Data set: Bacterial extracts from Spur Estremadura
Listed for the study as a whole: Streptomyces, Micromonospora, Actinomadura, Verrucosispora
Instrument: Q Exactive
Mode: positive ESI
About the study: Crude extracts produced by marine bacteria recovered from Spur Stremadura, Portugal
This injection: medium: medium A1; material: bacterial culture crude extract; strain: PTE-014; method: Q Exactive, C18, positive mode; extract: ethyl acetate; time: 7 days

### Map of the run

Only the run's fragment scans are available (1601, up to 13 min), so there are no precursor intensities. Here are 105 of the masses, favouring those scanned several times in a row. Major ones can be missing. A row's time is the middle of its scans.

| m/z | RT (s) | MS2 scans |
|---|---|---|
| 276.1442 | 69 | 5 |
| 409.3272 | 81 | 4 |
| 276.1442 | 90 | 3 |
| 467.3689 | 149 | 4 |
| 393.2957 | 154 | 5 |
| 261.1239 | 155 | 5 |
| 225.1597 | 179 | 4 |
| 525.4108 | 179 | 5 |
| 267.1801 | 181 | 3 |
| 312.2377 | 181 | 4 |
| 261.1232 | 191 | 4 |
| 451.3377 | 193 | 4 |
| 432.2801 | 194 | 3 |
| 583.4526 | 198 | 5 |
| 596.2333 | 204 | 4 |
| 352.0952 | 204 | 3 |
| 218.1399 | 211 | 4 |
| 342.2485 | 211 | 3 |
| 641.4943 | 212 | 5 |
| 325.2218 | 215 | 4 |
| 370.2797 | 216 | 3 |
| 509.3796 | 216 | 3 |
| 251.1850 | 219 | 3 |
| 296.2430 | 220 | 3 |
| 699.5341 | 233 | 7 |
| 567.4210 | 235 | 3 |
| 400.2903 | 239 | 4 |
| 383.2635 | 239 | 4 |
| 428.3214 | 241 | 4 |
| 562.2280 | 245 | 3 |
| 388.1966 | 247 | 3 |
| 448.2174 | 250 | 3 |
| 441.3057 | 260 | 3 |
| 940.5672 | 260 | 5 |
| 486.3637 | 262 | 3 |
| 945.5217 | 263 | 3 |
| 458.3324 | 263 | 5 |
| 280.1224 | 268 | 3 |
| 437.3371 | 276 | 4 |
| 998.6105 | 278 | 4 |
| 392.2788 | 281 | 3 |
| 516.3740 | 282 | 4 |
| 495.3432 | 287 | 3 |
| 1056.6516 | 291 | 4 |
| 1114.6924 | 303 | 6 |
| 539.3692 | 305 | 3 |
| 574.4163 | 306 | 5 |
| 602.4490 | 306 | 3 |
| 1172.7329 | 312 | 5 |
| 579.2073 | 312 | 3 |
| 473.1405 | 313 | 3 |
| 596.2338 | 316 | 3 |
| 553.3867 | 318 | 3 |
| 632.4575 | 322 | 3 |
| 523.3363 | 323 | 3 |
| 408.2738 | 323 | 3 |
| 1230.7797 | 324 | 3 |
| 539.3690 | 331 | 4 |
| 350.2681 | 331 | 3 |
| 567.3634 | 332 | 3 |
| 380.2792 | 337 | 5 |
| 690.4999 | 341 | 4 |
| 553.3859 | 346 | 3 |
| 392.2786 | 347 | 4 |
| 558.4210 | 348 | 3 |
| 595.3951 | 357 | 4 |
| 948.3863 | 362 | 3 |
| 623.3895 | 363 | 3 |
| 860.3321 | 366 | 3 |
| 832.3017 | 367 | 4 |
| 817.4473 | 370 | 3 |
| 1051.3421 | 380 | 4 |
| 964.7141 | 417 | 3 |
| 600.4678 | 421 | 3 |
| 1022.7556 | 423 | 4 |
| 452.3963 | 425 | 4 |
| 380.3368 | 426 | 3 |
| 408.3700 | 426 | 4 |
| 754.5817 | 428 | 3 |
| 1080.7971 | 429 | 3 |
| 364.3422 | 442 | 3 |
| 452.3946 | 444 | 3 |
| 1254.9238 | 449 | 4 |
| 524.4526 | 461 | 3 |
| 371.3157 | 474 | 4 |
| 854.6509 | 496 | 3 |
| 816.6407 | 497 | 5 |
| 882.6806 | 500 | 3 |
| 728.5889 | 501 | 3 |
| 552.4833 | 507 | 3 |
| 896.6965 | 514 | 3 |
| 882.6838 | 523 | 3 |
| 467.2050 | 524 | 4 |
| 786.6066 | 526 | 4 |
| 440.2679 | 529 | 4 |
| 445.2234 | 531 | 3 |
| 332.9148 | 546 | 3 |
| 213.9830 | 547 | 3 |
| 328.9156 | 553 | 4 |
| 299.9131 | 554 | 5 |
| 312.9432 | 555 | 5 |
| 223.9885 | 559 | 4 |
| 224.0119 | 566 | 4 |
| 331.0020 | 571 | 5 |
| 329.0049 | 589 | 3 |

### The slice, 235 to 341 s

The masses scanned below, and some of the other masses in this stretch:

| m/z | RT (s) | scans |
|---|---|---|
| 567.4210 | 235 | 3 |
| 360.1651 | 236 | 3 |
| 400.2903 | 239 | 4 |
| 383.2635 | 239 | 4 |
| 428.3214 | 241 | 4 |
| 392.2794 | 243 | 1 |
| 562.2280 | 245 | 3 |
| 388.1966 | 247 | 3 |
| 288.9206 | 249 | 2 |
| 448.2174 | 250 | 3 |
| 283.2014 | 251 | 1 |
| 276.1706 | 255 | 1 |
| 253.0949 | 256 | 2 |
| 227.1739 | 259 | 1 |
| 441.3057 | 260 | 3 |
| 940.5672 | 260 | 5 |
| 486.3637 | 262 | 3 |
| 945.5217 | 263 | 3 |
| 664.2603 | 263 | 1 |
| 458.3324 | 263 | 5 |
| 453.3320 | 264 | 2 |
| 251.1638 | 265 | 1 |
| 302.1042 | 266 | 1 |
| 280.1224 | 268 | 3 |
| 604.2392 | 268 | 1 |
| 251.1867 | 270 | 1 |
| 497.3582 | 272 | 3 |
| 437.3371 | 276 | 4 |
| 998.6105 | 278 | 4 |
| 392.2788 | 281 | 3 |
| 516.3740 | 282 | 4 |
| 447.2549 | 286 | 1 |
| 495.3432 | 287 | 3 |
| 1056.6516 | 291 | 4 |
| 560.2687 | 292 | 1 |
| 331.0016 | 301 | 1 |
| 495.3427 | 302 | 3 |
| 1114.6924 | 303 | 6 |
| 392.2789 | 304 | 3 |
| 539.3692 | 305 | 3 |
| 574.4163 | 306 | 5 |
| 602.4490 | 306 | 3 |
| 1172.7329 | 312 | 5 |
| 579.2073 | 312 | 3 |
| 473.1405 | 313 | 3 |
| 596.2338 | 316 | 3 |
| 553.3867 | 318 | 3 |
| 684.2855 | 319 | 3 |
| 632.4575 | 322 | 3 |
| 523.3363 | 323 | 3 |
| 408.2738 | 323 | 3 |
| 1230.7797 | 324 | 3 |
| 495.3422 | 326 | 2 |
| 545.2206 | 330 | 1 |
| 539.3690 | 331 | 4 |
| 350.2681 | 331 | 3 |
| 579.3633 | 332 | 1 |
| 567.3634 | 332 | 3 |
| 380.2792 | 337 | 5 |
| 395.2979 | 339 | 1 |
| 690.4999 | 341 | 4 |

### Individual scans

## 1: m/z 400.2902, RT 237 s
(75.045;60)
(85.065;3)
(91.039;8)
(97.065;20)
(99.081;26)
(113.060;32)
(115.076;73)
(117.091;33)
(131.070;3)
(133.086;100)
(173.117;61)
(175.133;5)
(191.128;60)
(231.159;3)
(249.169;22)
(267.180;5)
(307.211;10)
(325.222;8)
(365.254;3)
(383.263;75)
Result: C18H42NO8+; most likely C18H38O8 as [M+NH4]+. No structure assigned.
Fragment ions:
  383.263: C18H39O8+ (NH3 lost)
  325.222: C15H33O7+ (C3H9NO lost)
  307.211: C15H31O6+
  267.180: C12H27O6+
  191.128: C9H19O4+
  175.133: C9H19O3+
  173.117: C9H17O3+
  133.086: C6H13O3+
  117.091: C6H13O2+
  115.076: C6H11O2+
  113.060: C6H9O2+
  99.081: C6H11O+
  97.065: C6H9O+
  91.039: C3H7O3+
  75.045: C3H7O2+

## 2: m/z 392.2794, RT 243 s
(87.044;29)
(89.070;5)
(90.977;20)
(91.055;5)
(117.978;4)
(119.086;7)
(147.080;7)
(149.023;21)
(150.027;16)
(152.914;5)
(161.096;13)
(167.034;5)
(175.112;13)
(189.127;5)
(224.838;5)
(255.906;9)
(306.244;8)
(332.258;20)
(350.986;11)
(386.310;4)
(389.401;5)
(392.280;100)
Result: Best ion formula, uncertain: C23H38NO4+.
Fragment ions:
  392.280: C23H38NO4+ precursor
  332.258: C21H34NO2+ (C2H4O2 lost)
  306.244: C19H32NO2+ (C4H6O2 lost)
  189.127: C13H17O+
  175.112: C12H15O+
  167.034: C8H7O4+
  161.096: C11H13O+
  149.023: C8H5O3+
  147.080: C10H11O+
  119.086: C9H11+
  91.055: C7H7+
  87.044: C4H7O2+

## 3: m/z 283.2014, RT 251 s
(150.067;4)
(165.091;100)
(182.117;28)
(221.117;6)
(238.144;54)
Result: C15H27N2O3+; most likely C15H23NO3 as [M+NH4]+. No structure assigned. Class: Benzene and substituted derivatives.
Fragment ions:
  238.144: C13H20NO3+ (C2H7N lost)
  182.117: C10H16NO2+
  165.091: C10H13O2+
Candidates for C15H23NO3 [M+NH4]+, with the chance of each:
  N-[2-(3,4-dimethoxyphenyl)ethyl]pentanamide, CCCCC(=O)NCCc1ccc(OC)c(OC)c1, p=34%
  N-[2-(3,4-dimethoxyphenyl)ethyl]-3-methylbutanamide, COc1ccc(CCNC(=O)CC(C)C)cc1OC, p=6%
  none of these, p=60%

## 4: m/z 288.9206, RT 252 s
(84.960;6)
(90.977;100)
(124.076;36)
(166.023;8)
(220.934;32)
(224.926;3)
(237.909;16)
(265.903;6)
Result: Likely inorganic or metal-containing ion.

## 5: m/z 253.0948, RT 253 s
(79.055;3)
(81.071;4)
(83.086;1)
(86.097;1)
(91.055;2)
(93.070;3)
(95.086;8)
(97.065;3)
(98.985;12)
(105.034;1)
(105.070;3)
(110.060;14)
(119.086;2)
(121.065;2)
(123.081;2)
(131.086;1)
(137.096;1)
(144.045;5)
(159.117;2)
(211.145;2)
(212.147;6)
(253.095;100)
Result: [M+Na]+ of C13H14N2O2, probably N-[2-(1H-indol-3-yl)-2-oxoethyl]propanamide, CCC(=O)NCC(=O)c1c[nH]c2ccccc12. Class: Indoles and derivatives. This ion alone may not settle the call.
Fragment ions:
  253.095: C13H14N2NaO2+ precursor
  144.045: C9H6NO+
  137.096: C9H13O+
  131.086: C10H11+
  123.081: C8H11O+
  121.065: C8H9O+
  119.086: C9H11+
  110.060: C6H8NO+
  105.070: C8H9+
  105.034: C7H5O+
  97.065: C6H9O+
  95.086: C7H11+
  93.070: C7H9+
  91.055: C7H7+
  83.086: C6H11+
  81.071: C6H9+
  79.055: C6H7+

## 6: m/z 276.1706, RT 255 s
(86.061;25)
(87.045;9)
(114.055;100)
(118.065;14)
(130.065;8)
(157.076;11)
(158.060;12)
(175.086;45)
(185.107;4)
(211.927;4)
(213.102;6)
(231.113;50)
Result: Best ion formula, uncertain: C15H22N3O2+.
Fragment ions:
  231.113: C13H15N2O2+ (C2H7N lost)
  213.102: C13H13N2O+
  175.086: C10H11N2O+
  158.060: C10H8NO+
  157.076: C10H9N2+
  130.065: C9H8N+
  118.065: C8H8N+
  114.055: C5H8NO2+
  87.045: C4H7O2+
  86.061: C4H8NO+

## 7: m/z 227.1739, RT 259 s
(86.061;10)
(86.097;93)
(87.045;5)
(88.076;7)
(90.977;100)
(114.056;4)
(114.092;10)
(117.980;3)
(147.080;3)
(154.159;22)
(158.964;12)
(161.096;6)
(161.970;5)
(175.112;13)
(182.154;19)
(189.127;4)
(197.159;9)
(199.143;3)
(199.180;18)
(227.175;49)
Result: C12H23N2O2+; most likely C12H22N2O2 as [M+H]+. No structure assigned. Class: Carboxylic acids and derivatives.
Fragment ions:
  227.175: C12H23N2O2+ precursor
  199.180: C11H23N2O+ (CO lost)
  182.154: C11H20NO+ (CH3NO lost)
  154.159: C10H20N+ (C2H3NO2 lost)
  114.092: C6H12NO+
  88.076: C4H10NO+
  87.045: C4H7O2+
  86.097: C5H12N+
  86.061: C4H8NO+

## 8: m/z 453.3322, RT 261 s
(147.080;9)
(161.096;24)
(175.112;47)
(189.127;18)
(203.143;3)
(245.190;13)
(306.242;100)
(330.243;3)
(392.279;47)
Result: Candidate ion formulas, none certain: C25H45N2O5+, score 0.51. Under C25H45N2O5+: peaks explained: 392.279 C23H38NO4+, 306.242 C19H32NO2+, 245.190 C17H25O+, 189.127 C13H17O+, 175.112 C12H15O+, 161.096 C11H13O+, 147.080 C10H11O+.

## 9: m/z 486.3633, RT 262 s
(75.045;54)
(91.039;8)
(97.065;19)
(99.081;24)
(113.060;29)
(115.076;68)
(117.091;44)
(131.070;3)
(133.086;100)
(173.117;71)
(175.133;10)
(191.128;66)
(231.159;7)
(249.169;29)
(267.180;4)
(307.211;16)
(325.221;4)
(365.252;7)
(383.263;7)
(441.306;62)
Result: Best ion formula, uncertain: C23H52NO9+.
Fragment ions:
  441.306: C21H45O9+ (C2H7N lost)
  383.263: C18H39O8+
  325.221: C15H33O7+
  249.169: C12H25O5+
  231.159: C12H23O4+
  191.128: C9H19O4+
  175.133: C9H19O3+
  173.117: C9H17O3+
  133.086: C6H13O3+
  117.091: C6H13O2+
  115.076: C6H11O2+
  113.060: C6H9O2+
  99.081: C6H11O+
  97.065: C6H9O+
  91.039: C3H7O3+
  75.045: C3H7O2+

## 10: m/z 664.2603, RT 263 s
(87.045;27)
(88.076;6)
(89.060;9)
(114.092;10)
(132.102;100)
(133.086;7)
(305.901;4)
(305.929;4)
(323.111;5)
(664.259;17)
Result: By mass alone: 89.060 C4H9O2+, 88.076 C4H10NO+, 87.045 C4H7O2+.

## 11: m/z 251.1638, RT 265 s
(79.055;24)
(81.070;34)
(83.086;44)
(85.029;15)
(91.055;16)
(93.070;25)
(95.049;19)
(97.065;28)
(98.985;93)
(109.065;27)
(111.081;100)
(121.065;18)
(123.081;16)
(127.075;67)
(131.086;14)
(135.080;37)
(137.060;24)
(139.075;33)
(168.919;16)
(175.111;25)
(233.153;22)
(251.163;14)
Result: C15H23O3+; most likely C15H22O3 as [M+H]+. No structure assigned.
Fragment ions:
  251.163: C15H23O3+ precursor
  233.153: C15H21O2+ (H2O lost)
  175.111: C12H15O+ (C3H8O2 lost)
  139.075: C8H11O2+
  137.060: C8H9O2+
  135.080: C9H11O+
  131.086: C10H11+
  127.075: C7H11O2+
  123.081: C8H11O+
  121.065: C8H9O+
  111.081: C7H11O+
  109.065: C7H9O+
  97.065: C6H9O+
  95.049: C6H7O+
  93.070: C7H9+
  91.055: C7H7+
  85.029: C4H5O2+
  83.086: C6H11+
  81.070: C6H9+
  79.055: C6H7+

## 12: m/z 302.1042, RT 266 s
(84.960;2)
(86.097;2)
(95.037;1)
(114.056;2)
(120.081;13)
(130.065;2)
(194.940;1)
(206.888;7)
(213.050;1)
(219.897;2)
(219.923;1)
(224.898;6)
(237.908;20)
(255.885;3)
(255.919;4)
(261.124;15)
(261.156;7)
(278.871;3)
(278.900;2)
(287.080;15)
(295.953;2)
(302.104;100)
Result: Composition C12H17N5NaOS+; not identified further. This ion alone may not settle the call.

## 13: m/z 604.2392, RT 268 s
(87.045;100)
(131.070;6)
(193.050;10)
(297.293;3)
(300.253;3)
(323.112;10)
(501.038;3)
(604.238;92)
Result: By mass alone: 87.045 C4H7O2+. Candidate ion formulas, none certain: C30H38NO12+, score 0.25; C31H42NO7S2+, score 0.09.

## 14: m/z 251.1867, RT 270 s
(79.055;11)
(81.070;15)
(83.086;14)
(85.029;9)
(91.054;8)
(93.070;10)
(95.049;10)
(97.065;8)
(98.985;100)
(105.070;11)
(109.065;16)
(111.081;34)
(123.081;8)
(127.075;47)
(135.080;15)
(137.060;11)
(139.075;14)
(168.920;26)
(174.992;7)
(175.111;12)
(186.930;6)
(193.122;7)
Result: Unknown.

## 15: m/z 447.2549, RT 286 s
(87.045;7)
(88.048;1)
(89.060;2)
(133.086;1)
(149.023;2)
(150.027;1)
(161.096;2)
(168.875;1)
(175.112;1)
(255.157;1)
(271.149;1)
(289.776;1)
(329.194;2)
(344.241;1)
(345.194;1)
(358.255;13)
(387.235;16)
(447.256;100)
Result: C20H40NaO9+; most likely C20H40O9 as [M+Na]+. No structure assigned. This ion alone may not settle the call.
Fragment ions:
  447.256: C20H40NaO9+ precursor
  387.235: C18H36NaO7+ (C2H4O2 lost)
  329.194: C15H30NaO6+
  255.157: C12H24NaO4+
  175.112: C12H15O+
  161.096: C11H13O+
  149.023: C8H5O3+
  133.086: C6H13O3+
  89.060: C4H9O2+
  87.045: C4H7O2+

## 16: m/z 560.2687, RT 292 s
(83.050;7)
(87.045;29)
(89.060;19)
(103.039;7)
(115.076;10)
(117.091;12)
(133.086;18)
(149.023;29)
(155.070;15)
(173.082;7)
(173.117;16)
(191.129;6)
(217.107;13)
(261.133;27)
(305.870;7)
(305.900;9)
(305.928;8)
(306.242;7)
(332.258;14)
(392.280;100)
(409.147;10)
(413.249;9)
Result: By mass alone: 103.039 C4H7O3+, 89.060 C4H9O2+, 87.045 C4H7O2+. Commonly read as 89.060 (polyethylene glycol unit), though other structures fit. Candidate ion formulas, none certain: C30H42NO7S+, score 0.11.

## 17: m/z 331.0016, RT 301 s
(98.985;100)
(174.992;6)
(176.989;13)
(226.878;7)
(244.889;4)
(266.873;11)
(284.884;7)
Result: Likely inorganic or metal-containing ion.

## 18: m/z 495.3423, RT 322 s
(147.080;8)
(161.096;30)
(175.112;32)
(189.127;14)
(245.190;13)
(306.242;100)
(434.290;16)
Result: Candidate ion formulas, none certain: C27H47N2O6+, score 0.29.

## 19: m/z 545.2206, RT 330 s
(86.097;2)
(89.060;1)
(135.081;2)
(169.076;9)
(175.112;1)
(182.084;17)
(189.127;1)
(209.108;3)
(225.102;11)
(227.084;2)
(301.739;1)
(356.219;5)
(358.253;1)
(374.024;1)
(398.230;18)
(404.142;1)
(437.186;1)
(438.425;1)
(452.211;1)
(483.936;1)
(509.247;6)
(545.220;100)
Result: Neutral losses: HCl to 509.247. By mass alone: 89.060 C4H9O2+, 86.097 C5H12N+.

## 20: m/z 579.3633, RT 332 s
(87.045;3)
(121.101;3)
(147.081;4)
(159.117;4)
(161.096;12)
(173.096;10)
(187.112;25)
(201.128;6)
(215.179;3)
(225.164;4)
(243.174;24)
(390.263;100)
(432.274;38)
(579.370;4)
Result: Candidate ion formulas, none certain: C31H51N2O8+, score 0.11.

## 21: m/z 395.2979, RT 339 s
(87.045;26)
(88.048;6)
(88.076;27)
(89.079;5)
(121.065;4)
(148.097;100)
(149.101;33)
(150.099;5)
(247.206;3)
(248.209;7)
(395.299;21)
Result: Best ion formula, uncertain: C23H40NO4+. The selected precursor is its M+1 isotope peak.

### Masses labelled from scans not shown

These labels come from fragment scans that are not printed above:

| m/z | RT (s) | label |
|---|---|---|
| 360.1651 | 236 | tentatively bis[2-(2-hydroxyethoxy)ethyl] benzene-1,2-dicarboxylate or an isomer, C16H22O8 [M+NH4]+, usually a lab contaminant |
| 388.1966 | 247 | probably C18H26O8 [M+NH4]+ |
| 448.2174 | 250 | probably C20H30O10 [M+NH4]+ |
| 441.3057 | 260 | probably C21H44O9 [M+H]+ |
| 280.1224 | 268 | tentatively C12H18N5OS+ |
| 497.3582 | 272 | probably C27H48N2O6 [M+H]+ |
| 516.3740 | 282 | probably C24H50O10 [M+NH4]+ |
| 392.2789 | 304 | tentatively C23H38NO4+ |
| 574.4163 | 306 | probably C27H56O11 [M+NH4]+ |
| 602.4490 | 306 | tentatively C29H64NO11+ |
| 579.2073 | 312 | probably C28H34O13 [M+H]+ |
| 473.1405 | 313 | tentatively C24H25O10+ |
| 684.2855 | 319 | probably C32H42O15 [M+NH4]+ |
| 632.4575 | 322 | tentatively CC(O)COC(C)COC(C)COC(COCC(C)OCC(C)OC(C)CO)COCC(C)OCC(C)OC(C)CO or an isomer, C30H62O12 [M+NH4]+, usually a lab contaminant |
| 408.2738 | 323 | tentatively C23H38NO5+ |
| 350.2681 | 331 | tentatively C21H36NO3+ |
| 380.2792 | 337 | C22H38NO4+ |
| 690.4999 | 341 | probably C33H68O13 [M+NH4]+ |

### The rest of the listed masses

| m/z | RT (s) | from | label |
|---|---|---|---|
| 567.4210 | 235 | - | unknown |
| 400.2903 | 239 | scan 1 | probably C18H38O8 [M+NH4]+ |
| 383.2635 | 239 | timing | probably [M+H]+ of the molecule that gives 400.2903 (C18H38O8) |
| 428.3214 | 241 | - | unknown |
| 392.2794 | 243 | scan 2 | tentatively C23H38NO4+ |
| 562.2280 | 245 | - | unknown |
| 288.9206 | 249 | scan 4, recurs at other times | probably an inorganic or metal-containing ion (perhaps background, or a peak's tail) |
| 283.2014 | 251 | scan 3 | probably C15H23NO3 [M+NH4]+ |
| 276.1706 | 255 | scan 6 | tentatively C15H22N3O2+ |
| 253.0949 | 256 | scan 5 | likely N-[2-(1H-indol-3-yl)-2-oxoethyl]propanamide, C13H14N2O2 [M+Na]+ |
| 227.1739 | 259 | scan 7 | probably C12H22N2O2 [M+H]+ |
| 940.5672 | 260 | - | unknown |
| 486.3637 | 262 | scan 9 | tentatively C23H52NO9+ |
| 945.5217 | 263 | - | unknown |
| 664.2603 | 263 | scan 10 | unknown |
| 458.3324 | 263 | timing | probably [M+NH4]+ of the molecule that gives 441.3057 (C21H44O9) |
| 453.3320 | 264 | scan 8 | unknown |
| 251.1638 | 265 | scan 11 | probably C15H22O3 [M+H]+ |
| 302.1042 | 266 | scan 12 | probably C12H17N5NaOS+ |
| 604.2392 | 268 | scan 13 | unknown |
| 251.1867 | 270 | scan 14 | unknown |
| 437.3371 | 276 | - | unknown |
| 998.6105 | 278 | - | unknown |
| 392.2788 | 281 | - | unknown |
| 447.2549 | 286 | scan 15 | probably C20H40O9 [M+Na]+ |
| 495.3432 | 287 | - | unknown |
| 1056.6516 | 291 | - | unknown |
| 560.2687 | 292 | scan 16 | unknown |
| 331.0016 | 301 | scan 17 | probably an inorganic or metal-containing ion |
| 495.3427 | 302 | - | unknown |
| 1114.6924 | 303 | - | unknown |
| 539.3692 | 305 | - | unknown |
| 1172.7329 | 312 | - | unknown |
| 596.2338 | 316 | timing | probably [M+NH4]+ of the molecule that gives 579.2073 (C28H34O13) |
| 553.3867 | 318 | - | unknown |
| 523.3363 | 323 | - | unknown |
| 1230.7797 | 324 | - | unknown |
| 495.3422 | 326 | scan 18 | unknown |
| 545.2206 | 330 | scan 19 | unknown |
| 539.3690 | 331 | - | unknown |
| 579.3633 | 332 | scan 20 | unknown |
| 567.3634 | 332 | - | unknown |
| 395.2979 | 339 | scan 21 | perhaps an isotope peak of C23H40NO4+ |

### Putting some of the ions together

- At 239 s, 2 masses probably come from one molecule, C18H38O8: 400.2903 [M+NH4]+ and 383.2635 [M+H]+.
- At 260 s, 2 masses probably come from one molecule, C21H44O9: 441.3057 [M+H]+ and 458.3324 [M+NH4]+.
- At 312 s, 2 masses probably come from one molecule, C28H34O13: 579.2073 [M+H]+ and 596.2338 [M+NH4]+.